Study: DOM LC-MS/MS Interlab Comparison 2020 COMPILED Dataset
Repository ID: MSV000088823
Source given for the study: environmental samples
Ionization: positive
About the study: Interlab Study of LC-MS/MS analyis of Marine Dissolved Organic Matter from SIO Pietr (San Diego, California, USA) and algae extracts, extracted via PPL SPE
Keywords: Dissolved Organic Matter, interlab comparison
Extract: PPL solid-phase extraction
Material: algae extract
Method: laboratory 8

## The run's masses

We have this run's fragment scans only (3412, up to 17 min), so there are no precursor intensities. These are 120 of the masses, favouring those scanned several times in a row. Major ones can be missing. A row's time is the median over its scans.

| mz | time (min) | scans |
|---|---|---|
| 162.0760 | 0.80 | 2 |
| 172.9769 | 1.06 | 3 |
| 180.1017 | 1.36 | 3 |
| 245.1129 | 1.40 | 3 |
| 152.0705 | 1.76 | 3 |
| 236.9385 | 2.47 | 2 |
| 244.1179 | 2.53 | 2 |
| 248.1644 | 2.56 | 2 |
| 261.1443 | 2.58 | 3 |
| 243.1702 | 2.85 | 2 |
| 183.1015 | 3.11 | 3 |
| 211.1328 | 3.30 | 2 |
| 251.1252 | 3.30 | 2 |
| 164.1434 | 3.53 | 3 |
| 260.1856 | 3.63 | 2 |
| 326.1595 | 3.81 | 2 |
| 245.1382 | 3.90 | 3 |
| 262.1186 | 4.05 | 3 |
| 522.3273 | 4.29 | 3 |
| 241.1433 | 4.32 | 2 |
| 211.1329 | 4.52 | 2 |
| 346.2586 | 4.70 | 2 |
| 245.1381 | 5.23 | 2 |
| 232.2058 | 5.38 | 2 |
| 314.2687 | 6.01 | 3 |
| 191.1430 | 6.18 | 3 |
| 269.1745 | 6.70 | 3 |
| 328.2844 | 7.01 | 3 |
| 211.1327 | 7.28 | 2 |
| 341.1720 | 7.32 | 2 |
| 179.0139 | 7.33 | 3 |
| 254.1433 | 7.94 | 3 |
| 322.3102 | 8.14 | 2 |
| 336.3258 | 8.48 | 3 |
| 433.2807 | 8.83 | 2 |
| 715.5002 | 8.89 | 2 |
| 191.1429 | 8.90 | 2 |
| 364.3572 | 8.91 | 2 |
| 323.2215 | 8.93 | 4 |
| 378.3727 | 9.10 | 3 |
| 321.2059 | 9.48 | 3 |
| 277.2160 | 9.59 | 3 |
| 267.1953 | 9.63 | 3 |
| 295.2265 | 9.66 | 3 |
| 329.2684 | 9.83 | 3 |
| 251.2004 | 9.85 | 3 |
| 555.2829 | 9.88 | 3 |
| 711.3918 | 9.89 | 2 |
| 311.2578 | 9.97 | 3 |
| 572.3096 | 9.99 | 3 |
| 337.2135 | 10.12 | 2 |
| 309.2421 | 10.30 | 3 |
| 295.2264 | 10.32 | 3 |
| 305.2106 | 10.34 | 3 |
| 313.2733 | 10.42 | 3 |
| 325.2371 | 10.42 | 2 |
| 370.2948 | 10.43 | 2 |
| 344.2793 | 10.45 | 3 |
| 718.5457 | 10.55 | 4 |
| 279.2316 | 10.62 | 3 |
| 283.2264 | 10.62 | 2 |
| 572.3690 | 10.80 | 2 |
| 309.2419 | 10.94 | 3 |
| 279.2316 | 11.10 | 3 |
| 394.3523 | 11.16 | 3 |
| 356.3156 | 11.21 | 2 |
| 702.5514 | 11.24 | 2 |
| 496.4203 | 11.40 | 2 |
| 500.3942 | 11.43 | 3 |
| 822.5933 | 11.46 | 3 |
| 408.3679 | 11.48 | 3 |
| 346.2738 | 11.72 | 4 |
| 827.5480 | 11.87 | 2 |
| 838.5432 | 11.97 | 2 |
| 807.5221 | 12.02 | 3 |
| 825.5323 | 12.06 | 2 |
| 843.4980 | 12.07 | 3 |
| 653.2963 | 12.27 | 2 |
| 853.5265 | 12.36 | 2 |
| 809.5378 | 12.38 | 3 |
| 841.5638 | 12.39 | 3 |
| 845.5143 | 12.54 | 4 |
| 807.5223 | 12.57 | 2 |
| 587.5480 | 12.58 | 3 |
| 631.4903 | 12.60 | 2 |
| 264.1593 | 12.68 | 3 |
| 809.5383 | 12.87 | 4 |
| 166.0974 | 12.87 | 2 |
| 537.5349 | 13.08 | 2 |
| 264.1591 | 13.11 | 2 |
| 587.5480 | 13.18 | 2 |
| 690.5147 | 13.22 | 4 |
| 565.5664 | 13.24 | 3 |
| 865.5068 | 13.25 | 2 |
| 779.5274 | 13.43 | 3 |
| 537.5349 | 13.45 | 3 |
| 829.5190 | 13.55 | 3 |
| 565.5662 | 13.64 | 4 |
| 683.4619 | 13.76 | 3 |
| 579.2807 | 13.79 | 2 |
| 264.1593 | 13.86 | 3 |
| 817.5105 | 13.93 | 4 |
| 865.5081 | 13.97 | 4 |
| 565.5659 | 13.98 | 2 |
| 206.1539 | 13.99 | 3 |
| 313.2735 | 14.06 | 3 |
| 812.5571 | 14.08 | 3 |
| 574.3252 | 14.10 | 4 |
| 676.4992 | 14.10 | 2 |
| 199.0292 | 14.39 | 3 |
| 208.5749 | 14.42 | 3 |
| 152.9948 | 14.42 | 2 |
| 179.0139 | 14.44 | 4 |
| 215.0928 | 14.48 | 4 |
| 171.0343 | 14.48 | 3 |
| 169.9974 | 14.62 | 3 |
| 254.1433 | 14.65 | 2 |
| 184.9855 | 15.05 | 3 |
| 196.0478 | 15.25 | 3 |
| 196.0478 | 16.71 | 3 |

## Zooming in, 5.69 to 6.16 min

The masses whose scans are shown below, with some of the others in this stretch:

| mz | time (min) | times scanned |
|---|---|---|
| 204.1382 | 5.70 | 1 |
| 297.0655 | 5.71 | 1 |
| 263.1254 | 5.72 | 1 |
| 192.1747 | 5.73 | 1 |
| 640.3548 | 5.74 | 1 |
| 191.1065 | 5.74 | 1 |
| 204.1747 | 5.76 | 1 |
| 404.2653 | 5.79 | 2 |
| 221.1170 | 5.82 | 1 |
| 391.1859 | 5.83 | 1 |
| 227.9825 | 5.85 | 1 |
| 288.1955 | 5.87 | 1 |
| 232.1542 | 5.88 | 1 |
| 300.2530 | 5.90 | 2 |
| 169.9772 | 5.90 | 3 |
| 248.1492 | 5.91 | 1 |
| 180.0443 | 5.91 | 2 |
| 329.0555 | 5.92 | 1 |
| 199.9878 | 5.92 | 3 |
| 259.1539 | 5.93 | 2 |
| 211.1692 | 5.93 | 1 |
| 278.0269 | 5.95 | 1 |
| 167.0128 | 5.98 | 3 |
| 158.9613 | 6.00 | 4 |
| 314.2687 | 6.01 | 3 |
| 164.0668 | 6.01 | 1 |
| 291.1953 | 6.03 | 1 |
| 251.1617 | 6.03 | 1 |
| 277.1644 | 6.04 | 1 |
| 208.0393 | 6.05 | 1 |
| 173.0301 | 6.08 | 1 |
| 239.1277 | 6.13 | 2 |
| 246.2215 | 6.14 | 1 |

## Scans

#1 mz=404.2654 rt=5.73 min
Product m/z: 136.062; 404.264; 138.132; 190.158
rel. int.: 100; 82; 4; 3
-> Ion formula probably C21H34N5O3+. Class: Imidazopyrimidines. This scan alone may not settle the call.
Peak formulas, by exact mass:
  m/z 136.062 C5H6N5+
  m/z 404.264 C21H34N5O3+ precursor

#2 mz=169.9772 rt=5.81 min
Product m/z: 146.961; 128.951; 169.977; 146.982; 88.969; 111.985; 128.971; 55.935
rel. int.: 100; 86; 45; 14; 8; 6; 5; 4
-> Likely inorganic or metal-containing ion.

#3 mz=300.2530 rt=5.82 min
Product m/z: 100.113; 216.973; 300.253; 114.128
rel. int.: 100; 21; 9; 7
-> C17H34NO3+; most likely C17H33NO3 as [M+H]+. No structure assigned.
Chance of each structure for C17H33NO3 [M+H]+:
  CCCCCCCCCC(=O)NC(CCCCC)C(=O)O (in silico), p=0.12
  something else, p=0.88
Peak formulas, by exact mass:
  m/z 100.113 C6H14N+
  m/z 114.128 C7H16N+
  m/z 300.253 C17H34NO3+ precursor

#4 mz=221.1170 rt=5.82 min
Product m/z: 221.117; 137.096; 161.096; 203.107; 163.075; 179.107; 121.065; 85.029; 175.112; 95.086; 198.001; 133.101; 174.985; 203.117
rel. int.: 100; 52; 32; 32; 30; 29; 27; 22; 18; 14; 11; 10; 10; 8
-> The ion is C13H17O3+.
Peak formulas, by exact mass:
  m/z 85.029 C4H5O2+
  m/z 95.086 C7H11+
  m/z 121.065 C8H9O+
  m/z 133.101 C10H13+ (loss of C3H4O3)
  m/z 137.096 C9H13O+ (loss of C4H4O2)
  m/z 161.096 C11H13O+ (loss of C2H4O2)
  m/z 163.075 C10H11O2+ (loss of C3H6O)
  m/z 175.112 C12H15O+ (loss of CH2O2)
  m/z 179.107 C11H15O2+ (loss of C2H2O)
  m/z 203.107 C13H15O2+ (loss of H2O)
  m/z 221.117 C13H17O3+ precursor

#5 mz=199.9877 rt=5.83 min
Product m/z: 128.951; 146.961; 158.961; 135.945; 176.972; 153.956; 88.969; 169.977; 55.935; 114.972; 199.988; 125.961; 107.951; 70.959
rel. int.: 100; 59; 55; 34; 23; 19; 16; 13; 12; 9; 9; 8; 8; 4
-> Likely inorganic or metal-containing ion.

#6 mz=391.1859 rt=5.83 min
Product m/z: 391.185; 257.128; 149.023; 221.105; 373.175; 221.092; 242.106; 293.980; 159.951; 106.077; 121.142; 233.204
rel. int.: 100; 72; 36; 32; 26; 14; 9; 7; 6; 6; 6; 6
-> C20H27N2O6+; most likely C20H26N2O6 as [M+H]+. No structure assigned. This scan alone may not settle the call.
Peak formulas, by exact mass:
  m/z 149.023 C8H5O3+
  m/z 221.092 C11H13N2O3+
  m/z 221.105 C12H15NO3+•
  m/z 242.106 C14H14N2O2+•
  m/z 257.128 C15H17N2O2+
  m/z 391.185 C20H27N2O6+ precursor

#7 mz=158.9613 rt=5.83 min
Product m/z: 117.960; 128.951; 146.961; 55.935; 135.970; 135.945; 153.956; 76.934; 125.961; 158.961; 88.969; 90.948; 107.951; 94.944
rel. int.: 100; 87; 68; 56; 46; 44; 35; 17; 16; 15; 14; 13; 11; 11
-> Likely salt cluster ion.

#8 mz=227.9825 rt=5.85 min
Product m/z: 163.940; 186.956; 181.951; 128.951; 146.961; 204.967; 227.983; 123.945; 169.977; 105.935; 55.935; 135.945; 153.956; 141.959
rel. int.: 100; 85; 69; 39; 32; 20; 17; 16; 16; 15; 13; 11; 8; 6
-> Likely inorganic or metal-containing ion.

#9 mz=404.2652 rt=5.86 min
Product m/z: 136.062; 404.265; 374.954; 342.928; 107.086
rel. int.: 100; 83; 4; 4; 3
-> C21H34N5O3+; most likely C21H33N5O3 as [M+H]+. No structure assigned. Class: Imidazopyrimidines.
Chance of each structure for C21H33N5O3 [M+H]+:
  O=C(O)CCCCCCCCCCCCCCC(=O)Nc1ncnc2nc[nH]c12 (in silico), p=0.15
  something else, p=0.85
Peak formulas, by exact mass:
  m/z 136.062 C5H6N5+
  m/z 404.265 C21H34N5O3+ precursor

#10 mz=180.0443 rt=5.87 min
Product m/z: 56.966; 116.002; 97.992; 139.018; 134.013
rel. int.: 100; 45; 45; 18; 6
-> Reads as calcium adduct ion (CaC6H10N3O+).

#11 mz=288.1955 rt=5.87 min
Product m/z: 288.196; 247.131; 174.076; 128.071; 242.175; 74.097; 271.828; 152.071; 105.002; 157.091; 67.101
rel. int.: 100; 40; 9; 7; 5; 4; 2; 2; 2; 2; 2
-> Ion formula probably C18H26NO2+. This ion alone may not settle the call.

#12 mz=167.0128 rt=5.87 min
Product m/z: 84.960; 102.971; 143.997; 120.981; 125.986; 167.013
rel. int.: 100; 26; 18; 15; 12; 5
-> Likely inorganic or metal-containing ion.

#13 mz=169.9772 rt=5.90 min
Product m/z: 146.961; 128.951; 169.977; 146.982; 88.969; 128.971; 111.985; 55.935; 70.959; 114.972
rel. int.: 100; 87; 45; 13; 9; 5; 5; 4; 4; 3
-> Likely inorganic or metal-containing ion.

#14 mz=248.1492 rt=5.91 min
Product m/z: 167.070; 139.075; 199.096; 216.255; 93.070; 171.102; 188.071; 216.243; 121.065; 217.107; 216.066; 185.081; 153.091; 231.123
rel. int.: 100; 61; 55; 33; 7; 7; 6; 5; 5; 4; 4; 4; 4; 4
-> C11H22NO5+; most likely C11H18O5 as [M+NH4]+. No structure assigned. Class: Keto acids and derivatives.
Peak formulas, by exact mass:
  m/z 93.070 C7H9+
  m/z 121.065 C8H9O+
  m/z 139.075 C8H11O2+
  m/z 167.070 C9H11O3+
  m/z 171.102 C9H15O3+ (loss of C2H7NO2)
  m/z 199.096 C10H15O4+
  m/z 217.107 C10H17O5+ (loss of CH5N)

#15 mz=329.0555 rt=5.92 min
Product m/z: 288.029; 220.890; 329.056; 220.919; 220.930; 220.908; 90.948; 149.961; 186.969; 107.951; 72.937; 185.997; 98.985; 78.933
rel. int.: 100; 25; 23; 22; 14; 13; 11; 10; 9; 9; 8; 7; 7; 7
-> Likely inorganic or metal-containing ion.

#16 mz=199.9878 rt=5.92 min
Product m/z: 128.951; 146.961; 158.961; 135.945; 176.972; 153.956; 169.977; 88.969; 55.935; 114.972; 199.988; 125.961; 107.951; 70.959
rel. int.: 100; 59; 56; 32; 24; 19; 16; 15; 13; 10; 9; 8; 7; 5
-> Likely inorganic or metal-containing ion.

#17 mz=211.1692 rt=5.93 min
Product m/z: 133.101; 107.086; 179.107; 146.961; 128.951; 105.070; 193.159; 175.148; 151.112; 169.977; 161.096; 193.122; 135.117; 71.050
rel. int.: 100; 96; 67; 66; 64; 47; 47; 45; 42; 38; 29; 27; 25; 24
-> C13H23O2+; most likely C13H22O2 as [M+H]+. No structure assigned.
Peak formulas, by exact mass:
  m/z 71.050 C4H7O+
  m/z 105.070 C8H9+
  m/z 107.086 C8H11+
  m/z 133.101 C10H13+
  m/z 135.117 C10H15+ (loss of C3H8O2)
  m/z 151.112 C10H15O+ (loss of C3H8O)
  m/z 175.148 C13H19+ (loss of 2 H2O)
  m/z 193.159 C13H21O+ (loss of H2O)

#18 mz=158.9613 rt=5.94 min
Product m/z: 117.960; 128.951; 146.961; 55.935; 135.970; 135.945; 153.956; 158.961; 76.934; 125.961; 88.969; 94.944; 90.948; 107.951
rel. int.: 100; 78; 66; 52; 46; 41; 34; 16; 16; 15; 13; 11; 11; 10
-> Likely salt cluster ion.

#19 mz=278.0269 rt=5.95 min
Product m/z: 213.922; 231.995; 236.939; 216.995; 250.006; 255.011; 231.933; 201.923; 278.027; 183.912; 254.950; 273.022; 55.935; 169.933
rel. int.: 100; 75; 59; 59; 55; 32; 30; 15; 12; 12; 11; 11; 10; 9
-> Likely inorganic or metal-containing ion.

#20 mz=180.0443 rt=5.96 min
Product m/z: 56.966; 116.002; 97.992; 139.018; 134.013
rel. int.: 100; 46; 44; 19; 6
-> Reads as calcium adduct ion (CaC6H10N3O+).

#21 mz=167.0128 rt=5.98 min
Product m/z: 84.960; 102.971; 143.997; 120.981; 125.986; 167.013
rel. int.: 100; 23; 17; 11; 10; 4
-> Likely inorganic or metal-containing ion.

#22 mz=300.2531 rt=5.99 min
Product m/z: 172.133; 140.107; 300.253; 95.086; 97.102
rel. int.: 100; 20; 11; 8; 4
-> The ion is C17H34NO3+.
Peak formulas, by exact mass:
  m/z 95.086 C7H11+
  m/z 97.102 C7H13+
  m/z 140.107 C8H14NO+
  m/z 172.133 C9H18NO2+
  m/z 300.253 C17H34NO3+ precursor

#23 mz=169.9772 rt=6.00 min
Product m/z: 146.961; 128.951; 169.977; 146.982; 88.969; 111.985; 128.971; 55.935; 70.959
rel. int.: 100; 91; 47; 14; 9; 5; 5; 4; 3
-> Likely inorganic or metal-containing ion.

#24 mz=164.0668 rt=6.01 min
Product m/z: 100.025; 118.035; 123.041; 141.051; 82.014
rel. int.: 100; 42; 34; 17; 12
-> Reads as magnesium adduct ion (MgC6H10N3O+).

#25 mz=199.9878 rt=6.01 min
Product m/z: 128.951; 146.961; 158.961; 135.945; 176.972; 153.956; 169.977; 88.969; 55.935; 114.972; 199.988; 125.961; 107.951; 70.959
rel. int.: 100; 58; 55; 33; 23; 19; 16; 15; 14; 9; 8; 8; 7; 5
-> Likely inorganic or metal-containing ion.

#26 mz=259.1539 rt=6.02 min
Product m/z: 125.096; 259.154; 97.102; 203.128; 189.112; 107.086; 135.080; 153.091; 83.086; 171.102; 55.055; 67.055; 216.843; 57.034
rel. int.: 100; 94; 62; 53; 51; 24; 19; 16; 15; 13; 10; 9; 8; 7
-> The ion is C13H23O5+. Class: Fatty Acyls.
Peak formulas, by exact mass:
  m/z 55.055 C4H7+
  m/z 57.034 C3H5O+
  m/z 67.055 C5H7+
  m/z 83.086 C6H11+
  m/z 97.102 C7H13+
  m/z 107.086 C8H11+
  m/z 125.096 C8H13O+
  m/z 135.080 C9H11O+
  m/z 153.091 C9H13O2+
  m/z 171.102 C9H15O3+ (loss of C4H8O2)
  m/z 189.112 C9H17O4+ (loss of C4H6O)
  m/z 203.128 C10H19O4+ (loss of C3H4O)
  m/z 259.154 C13H23O5+ precursor

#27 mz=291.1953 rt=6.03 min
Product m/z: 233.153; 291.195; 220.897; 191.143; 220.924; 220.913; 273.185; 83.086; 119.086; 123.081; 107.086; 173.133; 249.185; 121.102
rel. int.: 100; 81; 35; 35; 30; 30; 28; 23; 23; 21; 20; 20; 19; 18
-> The ion is C18H27O3+.
Peak formulas, by exact mass:
  m/z 83.086 C6H11+
  m/z 107.086 C8H11+
  m/z 119.086 C9H11+
  m/z 121.102 C9H13+
  m/z 123.081 C8H11O+
  m/z 173.133 C13H17+
  m/z 191.143 C13H19O+
  m/z 233.153 C15H21O2+ (loss of C3H6O)
  m/z 249.185 C16H25O2+ (loss of C2H2O)
  m/z 273.185 C18H25O2+ (loss of H2O)
  m/z 291.195 C18H27O3+ precursor

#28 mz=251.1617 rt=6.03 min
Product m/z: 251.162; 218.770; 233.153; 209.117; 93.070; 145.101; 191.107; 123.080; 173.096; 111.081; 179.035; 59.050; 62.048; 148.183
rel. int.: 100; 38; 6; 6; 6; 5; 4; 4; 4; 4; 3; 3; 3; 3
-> Small ions: 111.081 C7H11O+.

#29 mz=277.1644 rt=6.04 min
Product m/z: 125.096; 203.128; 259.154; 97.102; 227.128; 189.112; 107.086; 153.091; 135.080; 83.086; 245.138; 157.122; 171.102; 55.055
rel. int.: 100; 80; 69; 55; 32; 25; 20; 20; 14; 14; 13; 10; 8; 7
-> C13H25O6+; most likely C13H24O6 as [M+H]+. No structure assigned.
Chance of each structure for C13H24O6 [M+H]+:
  9-O-(2,3-dihydroxypropyl) 1-O-methyl nonanedioate, COC(=O)CCCCCCCC(=O)OCC(O)CO (in silico), p=0.14
  something else, p=0.86
Peak formulas, by exact mass:
  m/z 55.055 C4H7+
  m/z 83.086 C6H11+
  m/z 97.102 C7H13+
  m/z 107.086 C8H11+
  m/z 125.096 C8H13O+
  m/z 135.080 C9H11O+
  m/z 157.122 C9H17O2+
  m/z 171.102 C9H15O3+
  m/z 189.112 C9H17O4+ (loss of C4H8O2)
  m/z 203.128 C10H19O4+ (loss of C3H6O2)
  m/z 227.128 C12H19O4+
  m/z 245.138 C12H21O5+ (loss of CH4O)
  m/z 259.154 C13H23O5+ (loss of H2O)

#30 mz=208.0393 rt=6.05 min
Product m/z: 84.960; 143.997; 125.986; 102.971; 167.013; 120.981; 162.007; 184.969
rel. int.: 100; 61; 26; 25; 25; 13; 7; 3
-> Reads as calcium adduct ion (CaC7H10N3O2+).

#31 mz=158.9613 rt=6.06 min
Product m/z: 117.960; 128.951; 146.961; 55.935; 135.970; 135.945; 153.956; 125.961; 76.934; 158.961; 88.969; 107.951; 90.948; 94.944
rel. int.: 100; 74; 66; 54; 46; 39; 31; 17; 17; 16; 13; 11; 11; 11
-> Likely salt cluster ion.

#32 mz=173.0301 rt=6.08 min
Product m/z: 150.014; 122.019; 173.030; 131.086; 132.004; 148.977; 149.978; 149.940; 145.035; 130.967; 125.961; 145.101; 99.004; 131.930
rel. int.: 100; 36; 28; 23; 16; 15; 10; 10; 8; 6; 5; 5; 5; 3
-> No confident match or formula.

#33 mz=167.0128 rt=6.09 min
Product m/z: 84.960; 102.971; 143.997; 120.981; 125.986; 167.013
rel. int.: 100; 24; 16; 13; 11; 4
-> Likely inorganic or metal-containing ion.

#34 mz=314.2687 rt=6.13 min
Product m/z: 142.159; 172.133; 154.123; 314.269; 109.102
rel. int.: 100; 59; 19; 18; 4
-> The ion is C18H36NO3+.
Peak formulas, by exact mass:
  m/z 142.159 C9H20N+
  m/z 154.123 C9H16NO+
  m/z 172.133 C9H18NO2+
  m/z 314.269 C18H36NO3+ precursor

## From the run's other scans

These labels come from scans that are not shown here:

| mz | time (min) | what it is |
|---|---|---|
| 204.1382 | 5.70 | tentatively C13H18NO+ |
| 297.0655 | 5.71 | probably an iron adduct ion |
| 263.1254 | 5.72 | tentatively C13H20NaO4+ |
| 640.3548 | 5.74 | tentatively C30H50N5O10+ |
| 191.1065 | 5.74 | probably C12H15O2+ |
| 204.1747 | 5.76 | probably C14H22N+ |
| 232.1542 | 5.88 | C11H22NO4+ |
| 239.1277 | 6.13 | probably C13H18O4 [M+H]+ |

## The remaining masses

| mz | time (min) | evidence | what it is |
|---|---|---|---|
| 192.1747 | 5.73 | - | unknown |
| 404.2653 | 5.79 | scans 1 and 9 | probably C21H33N5O3 [M+H]+ |
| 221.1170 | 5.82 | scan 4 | C13H17O3+ |
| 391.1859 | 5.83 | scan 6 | probably C20H26N2O6 [M+H]+ |
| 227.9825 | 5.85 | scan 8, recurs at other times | probably an inorganic or metal-containing ion (perhaps background, or a peak's tail) |
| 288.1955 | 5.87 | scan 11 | tentatively C18H26NO2+ |
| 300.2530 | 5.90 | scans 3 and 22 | probably C17H33NO3 [M+H]+ |
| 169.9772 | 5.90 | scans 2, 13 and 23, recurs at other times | probably an inorganic or metal-containing ion (perhaps background, or a peak's tail) |
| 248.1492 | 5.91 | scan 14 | probably C11H18O5 [M+NH4]+ |
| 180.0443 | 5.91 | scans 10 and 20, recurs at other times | probably a calcium adduct ion (perhaps background, or a peak's tail) |
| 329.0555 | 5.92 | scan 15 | probably an inorganic or metal-containing ion |
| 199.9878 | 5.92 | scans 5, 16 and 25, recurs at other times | probably an inorganic or metal-containing ion (perhaps background, or a peak's tail) |
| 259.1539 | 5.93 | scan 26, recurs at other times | C13H23O5+ (perhaps background, or a peak's tail) |
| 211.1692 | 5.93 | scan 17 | probably C13H22O2 [M+H]+ |
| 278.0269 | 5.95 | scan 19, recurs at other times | probably an inorganic or metal-containing ion (perhaps background, or a peak's tail) |
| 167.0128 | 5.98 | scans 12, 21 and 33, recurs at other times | probably an inorganic or metal-containing ion (perhaps background, or a peak's tail) |
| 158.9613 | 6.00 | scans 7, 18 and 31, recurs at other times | probably a salt cluster ion (perhaps background, or a peak's tail) |
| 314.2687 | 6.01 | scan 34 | C18H36NO3+ |
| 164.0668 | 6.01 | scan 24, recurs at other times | probably a magnesium adduct ion (perhaps background, or a peak's tail) |
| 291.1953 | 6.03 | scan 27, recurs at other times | C18H27O3+ (perhaps background, or a peak's tail) |
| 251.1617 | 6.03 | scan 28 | unknown |
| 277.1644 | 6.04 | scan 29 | probably C13H24O6 [M+H]+ |
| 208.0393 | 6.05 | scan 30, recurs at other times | probably a calcium adduct ion (perhaps background, or a peak's tail) |
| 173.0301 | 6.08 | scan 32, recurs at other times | unknown (perhaps background, or a peak's tail) |
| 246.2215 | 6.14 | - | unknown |